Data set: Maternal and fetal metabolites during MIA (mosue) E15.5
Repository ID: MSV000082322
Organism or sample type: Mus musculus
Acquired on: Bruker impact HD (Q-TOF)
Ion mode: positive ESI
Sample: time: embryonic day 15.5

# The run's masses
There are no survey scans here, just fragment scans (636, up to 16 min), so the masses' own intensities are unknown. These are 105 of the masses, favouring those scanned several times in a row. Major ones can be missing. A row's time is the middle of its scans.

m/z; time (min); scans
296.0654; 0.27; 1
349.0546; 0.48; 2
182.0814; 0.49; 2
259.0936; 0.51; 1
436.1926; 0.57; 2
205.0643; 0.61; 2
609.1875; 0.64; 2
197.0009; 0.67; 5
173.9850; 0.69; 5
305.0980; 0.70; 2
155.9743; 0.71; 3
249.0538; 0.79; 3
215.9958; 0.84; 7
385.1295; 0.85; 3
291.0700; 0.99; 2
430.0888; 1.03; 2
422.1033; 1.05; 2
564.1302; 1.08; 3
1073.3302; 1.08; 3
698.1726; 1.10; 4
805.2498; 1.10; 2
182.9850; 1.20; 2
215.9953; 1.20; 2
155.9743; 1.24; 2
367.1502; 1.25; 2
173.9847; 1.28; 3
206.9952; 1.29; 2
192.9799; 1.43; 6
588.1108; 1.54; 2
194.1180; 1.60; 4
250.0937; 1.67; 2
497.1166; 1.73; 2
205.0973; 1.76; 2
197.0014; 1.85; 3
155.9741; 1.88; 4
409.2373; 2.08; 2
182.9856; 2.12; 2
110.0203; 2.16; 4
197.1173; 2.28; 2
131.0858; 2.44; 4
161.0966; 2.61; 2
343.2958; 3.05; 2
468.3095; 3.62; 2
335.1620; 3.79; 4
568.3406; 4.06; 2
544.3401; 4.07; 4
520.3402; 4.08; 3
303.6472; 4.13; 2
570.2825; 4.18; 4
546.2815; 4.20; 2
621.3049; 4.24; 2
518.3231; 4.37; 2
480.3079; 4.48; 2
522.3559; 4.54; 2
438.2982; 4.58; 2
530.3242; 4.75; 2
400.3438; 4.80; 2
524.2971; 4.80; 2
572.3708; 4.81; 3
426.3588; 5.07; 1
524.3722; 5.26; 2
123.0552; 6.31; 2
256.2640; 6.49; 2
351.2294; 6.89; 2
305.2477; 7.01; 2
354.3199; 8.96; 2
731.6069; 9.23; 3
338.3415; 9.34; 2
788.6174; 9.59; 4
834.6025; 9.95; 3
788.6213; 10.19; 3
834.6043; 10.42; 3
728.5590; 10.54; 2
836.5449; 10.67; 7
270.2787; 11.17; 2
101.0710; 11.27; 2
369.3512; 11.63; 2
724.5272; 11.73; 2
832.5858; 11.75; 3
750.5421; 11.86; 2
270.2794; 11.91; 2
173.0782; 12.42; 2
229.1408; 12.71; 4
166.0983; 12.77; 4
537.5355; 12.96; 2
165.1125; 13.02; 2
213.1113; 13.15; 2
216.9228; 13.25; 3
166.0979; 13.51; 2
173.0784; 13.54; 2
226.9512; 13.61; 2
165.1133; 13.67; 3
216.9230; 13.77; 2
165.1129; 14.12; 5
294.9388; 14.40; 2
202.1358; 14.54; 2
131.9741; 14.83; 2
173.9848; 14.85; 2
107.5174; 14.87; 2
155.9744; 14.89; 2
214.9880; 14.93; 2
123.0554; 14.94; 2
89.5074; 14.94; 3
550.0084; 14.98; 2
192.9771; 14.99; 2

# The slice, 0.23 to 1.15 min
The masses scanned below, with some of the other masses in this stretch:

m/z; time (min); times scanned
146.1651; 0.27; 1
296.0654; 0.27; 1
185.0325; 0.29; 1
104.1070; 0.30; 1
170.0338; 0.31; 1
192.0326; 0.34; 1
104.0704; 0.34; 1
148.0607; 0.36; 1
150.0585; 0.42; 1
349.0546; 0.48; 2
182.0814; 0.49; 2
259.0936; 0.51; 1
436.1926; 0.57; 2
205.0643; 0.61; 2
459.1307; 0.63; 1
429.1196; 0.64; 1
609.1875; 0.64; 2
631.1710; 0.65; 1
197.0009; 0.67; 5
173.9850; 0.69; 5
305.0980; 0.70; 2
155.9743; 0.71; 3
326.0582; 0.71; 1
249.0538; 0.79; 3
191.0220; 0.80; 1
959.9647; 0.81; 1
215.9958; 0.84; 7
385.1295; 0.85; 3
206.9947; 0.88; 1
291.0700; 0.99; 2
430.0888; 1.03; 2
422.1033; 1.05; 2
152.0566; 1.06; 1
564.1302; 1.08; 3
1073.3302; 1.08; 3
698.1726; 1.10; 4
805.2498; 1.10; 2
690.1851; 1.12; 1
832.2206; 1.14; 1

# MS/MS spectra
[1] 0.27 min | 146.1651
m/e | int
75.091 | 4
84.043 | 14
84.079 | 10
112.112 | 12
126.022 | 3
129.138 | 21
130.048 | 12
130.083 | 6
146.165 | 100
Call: Likely spermidine, NCCCCNCCCN (C7H19N3, [M+H]+).

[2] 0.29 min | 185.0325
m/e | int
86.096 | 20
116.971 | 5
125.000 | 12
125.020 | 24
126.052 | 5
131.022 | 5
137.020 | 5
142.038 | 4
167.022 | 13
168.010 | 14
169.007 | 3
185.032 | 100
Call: Losses from the precursor: H2O to 167.022, C5H8 to 116.971.

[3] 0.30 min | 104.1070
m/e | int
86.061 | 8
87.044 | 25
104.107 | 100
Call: Best ion formula, uncertain: C5H14NO+. Possibly formed in the source.

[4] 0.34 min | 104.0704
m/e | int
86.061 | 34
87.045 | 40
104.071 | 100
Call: Ion formula C4H10NO2+; adduct and structure open.
Fragment ions:
- m/z 86.061 C4H8NO+
- m/z 87.045 C4H7O2+
- m/z 104.071 C4H10NO2+ precursor
Structure candidates, most likely first:
- gamma-Butyrolactone, O=C1CCCO1 as [M+NH4]+: 14%
- gamma-Aminobutyric acid, NCCCC(=O)O as [M+H]+: 10%
- HBA, CC(O)CC(N)=O as [M+H]+: 8%
- other: 68%

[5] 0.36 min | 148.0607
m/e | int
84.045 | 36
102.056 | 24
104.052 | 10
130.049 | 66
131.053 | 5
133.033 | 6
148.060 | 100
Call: C5H9NO4, seen as [M+H]+; assigned to glutamic acid, NC(CCC(=O)O)C(=O)O. Likely class: Carboxylic acids and derivatives.
Fragment ions:
- m/z 84.045 C4H6NO+
- m/z 102.056 C4H8NO2+
- m/z 130.049 C5H8NO3+
- m/z 148.060 C5H10NO4+ precursor
Structure candidates for C5H9NO4 [M+H]+, most likely first:
- glutamic acid, NC(CCC(=O)O)C(=O)O: 94%
- other: 6%

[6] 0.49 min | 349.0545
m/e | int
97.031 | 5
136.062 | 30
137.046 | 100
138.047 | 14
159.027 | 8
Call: [M+H]+ of C10H13N4O8P; best candidate, uncertain: Inosine-5'-monophosphate, O=c1nc[nH]c2c1ncn2C1OC(COP(=O)(O)O)C(O)C1O. Likely class: Purine nucleotides.
Fragment ions:
- m/z 136.062 C7H8N2O+•
- m/z 137.046 C5H5N4O+
Structure candidates for C10H13N4O8P [M+H]+, most likely first:
- Inosine-5'-monophosphate, O=c1nc[nH]c2c1ncn2C1OC(COP(=O)(O)O)C(O)C1O: 65%
- other: 35%

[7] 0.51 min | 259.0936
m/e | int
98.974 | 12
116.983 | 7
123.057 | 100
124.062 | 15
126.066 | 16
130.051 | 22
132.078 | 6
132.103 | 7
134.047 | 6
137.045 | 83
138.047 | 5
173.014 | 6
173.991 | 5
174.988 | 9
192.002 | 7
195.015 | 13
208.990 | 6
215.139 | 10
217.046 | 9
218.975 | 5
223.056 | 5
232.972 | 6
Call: Losses from the precursor: C5H7NO3 to 130.051. Fragments with one fitting formula: 132.103 C6H14NO2+, 130.051 C5H8NO3+, 126.066 C5H8N3O+.

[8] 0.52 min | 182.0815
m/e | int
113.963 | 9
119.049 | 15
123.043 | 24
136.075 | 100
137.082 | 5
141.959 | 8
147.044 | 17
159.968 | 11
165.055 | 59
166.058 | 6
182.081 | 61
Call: [M+H]+, C9H11NO3, NC(Cc1ccc(O)cc1)C(=O)O, Tyrosine [level 2]. Compound class: Organic acids and derivatives / Carboxylic acids and derivatives.
Fragment ions:
- m/z 119.049 C8H7O+
- m/z 123.043 C7H7O2+
- m/z 136.075 C8H10NO+
- m/z 147.044 C9H7O2+
- m/z 165.055 C9H9O3+
- m/z 182.081 C9H12NO3+ precursor

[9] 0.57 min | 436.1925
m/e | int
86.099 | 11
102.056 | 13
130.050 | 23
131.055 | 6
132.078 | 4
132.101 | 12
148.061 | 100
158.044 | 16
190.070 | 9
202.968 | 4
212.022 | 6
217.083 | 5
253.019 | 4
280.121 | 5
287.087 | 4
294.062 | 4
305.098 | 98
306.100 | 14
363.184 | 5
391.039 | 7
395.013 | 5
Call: Fragments with one fitting formula: 130.050 C5H8NO3+, 102.056 C4H8NO2+.

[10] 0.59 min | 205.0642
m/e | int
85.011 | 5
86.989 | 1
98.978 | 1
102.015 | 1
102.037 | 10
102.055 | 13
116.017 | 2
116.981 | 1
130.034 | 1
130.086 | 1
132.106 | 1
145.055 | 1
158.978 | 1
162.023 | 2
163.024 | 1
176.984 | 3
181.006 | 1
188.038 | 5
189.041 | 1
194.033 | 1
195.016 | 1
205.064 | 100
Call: C7H13N2O3S+; most likely C7H12N2O3S as [M+H]+. No structure assigned. Likely class: Carboxylic acids and derivatives.
Fragment ions:
- m/z 85.011 C4H5S+
- m/z 102.037 C4H8NS+
- m/z 102.055 C4H8NO2+
- m/z 116.017 C4H6NOS+
- m/z 130.086 C6H12NO2+
- m/z 162.023 C5H8NO3S+
- m/z 188.038 C7H10NO3S+
- m/z 205.064 C7H13N2O3S+ precursor
Structure candidates for C7H12N2O3S [M+H]+, most likely first:
- 2-[(2-methyl-1,3-thiazolidine-4-carbonyl)amino]acetic acid, CC1NC(C(=O)NCC(=O)O)CS1: 30%
- other: 70%

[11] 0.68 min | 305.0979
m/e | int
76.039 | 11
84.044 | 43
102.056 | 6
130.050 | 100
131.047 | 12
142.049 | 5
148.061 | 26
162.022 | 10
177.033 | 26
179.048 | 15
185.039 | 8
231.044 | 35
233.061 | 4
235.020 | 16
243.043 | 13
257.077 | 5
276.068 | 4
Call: C11H17N2O8+; most likely C11H16N2O8 as [M+H]+. No structure assigned.
Fragment ions:
- m/z 76.039 C2H6NO2+
- m/z 84.044 C4H6NO+
- m/z 102.056 C4H8NO2+
- m/z 130.050 C5H8NO3+
- m/z 142.049 C6H8NO3+
- m/z 148.061 C5H10NO4+
- m/z 185.039 C3H9N2O7+
- m/z 235.020 C6H7N2O8+
- m/z 257.077 C10H13N2O6+
Structure candidates for C11H16N2O8 [M+H]+, most likely first:
- spaglumic acid, CC(=O)NC(CC(=O)O)C(=O)NC(CCC(=O)O)C(=O)O: 13%
- CC(=O)NC(CC(=O)NC(CCC(=O)O)C(=O)O)C(=O)O: 8%
- other: 79%

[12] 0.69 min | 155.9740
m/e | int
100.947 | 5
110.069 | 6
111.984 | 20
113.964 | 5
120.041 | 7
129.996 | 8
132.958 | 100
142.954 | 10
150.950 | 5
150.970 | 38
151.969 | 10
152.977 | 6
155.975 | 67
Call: Reads as inorganic or metal-containing ion.

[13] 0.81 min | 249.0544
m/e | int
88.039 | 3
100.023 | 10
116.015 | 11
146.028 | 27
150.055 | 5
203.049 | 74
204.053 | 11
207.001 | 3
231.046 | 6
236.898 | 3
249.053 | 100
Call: Losses from the precursor: CH2O2 to 203.049. Ranked ion formulas (unconfirmed): C8H13N2O5S+, score 0.43.

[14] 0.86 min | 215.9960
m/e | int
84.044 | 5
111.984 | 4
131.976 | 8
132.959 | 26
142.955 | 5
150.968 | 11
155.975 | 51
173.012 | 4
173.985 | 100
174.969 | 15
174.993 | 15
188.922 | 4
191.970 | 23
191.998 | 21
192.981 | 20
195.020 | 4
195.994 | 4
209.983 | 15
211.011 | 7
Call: Reads as inorganic or metal-containing ion.

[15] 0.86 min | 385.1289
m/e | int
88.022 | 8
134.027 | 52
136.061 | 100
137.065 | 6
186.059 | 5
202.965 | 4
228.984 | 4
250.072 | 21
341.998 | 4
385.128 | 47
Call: C14H20N6O5S, [M+H]+: S-adenosylhomocysteine or an isomer (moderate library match). Nc1ncnc2c1ncn2C1OC(CSCCC(N)C(=O)O)C(O)C1O. Class: 5-deoxyribonucleosides.
Fragment ions:
- m/z 88.022 C3H6NS+
- m/z 134.027 C4H8NO2S+
- m/z 385.128 C14H21N6O5S+ precursor

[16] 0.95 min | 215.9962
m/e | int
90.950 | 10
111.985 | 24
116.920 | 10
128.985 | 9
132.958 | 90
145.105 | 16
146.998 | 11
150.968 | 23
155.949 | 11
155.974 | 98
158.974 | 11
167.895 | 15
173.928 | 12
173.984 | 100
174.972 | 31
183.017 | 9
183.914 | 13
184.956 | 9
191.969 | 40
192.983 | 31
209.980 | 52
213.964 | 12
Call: Reads as inorganic or metal-containing ion.

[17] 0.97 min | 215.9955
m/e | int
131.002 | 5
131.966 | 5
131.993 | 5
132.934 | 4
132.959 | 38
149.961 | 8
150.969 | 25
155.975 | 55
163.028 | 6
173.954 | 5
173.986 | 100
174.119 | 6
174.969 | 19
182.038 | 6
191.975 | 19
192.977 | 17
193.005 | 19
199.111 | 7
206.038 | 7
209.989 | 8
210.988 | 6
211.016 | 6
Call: Reads as inorganic or metal-containing ion.

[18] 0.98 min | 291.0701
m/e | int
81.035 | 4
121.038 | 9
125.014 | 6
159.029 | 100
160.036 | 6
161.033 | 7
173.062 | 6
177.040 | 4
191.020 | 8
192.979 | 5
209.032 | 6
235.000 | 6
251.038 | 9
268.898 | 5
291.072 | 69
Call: Likely Inosine, O=c1nc[nH]c2c1ncn2C1OC(CO)C(O)C1O (C10H12N4O5, [M+Na]+). Another ion of the same compound would help confirm this.
Fragment ions:
- m/z 121.038 C4H6N2NaO+
- m/z 177.040 C7H5N4O2+
- m/z 251.038 C7H8N4NaO5+
- m/z 291.072 C10H12N4NaO5+ precursor

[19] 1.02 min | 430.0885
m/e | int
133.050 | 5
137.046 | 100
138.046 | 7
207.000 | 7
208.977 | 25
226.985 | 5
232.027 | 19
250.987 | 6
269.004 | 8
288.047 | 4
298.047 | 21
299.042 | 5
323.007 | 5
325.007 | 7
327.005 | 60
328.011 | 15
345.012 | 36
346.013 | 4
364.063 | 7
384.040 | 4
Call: Losses from the precursor: C5H8O4 to 298.047. Ranked ion formulas (unconfirmed): C20H20N3O4S2+, score 0.26.

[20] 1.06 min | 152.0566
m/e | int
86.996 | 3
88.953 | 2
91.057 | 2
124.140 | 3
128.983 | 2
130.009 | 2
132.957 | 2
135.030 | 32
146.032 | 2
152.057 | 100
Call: Ion formula C5H6N5O+; adduct and structure open.
Fragment ions:
- m/z 135.030 C5H3N4O+
- m/z 152.057 C5H6N5O+ precursor

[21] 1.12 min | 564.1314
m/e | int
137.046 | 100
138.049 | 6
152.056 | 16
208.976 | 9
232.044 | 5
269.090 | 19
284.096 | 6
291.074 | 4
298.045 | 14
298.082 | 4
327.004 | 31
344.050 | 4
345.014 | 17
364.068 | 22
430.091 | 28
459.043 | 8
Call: Ranked ion formulas (unconfirmed): C29H26NO9S+, score 0.17.

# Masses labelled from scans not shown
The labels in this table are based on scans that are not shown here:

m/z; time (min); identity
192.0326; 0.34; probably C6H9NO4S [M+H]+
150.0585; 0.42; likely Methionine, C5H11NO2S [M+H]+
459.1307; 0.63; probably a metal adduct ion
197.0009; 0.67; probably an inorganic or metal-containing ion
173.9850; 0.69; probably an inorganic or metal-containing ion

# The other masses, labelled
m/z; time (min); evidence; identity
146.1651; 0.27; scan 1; likely spermidine, C7H19N3 [M+H]+
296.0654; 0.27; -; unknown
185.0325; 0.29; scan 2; unknown
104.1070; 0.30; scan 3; tentatively C5H14NO+
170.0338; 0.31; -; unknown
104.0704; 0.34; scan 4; C4H10NO2+
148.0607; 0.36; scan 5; glutamic acid, C5H9NO4 [M+H]+
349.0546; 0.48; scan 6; tentatively Inosine-5'-monophosphate, C10H13N4O8P [M+H]+
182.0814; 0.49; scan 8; putatively Tyrosine, C9H11NO3 [M+H]+
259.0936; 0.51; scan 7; unknown
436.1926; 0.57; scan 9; unknown
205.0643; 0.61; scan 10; probably C7H12N2O3S [M+H]+
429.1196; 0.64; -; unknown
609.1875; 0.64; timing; probably [2M+H]+ of the molecule that gives 305.0980 (C11H16N2O8)
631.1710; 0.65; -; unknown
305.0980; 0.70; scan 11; probably C11H16N2O8 [M+H]+
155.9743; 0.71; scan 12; probably an inorganic or metal-containing ion
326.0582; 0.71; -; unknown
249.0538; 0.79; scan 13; unknown
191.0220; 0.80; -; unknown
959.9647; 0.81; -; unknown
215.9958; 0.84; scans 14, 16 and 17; probably an inorganic or metal-containing ion
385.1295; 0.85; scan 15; tentatively S-adenosylhomocysteine or an isomer, C14H20N6O5S [M+H]+
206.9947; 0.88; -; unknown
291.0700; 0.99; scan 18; likely Inosine, C10H12N4O5 [M+Na]+
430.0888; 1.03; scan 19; unknown
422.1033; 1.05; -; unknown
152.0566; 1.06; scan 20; C5H6N5O+
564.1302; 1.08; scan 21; unknown
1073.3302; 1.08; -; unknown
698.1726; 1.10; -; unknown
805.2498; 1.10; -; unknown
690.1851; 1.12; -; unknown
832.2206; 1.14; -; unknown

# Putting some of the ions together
- At 0.70 min, 2 masses probably come from one molecule, C11H16N2O8: 305.0980 [M+H]+ and 609.1875 [2M+H]+.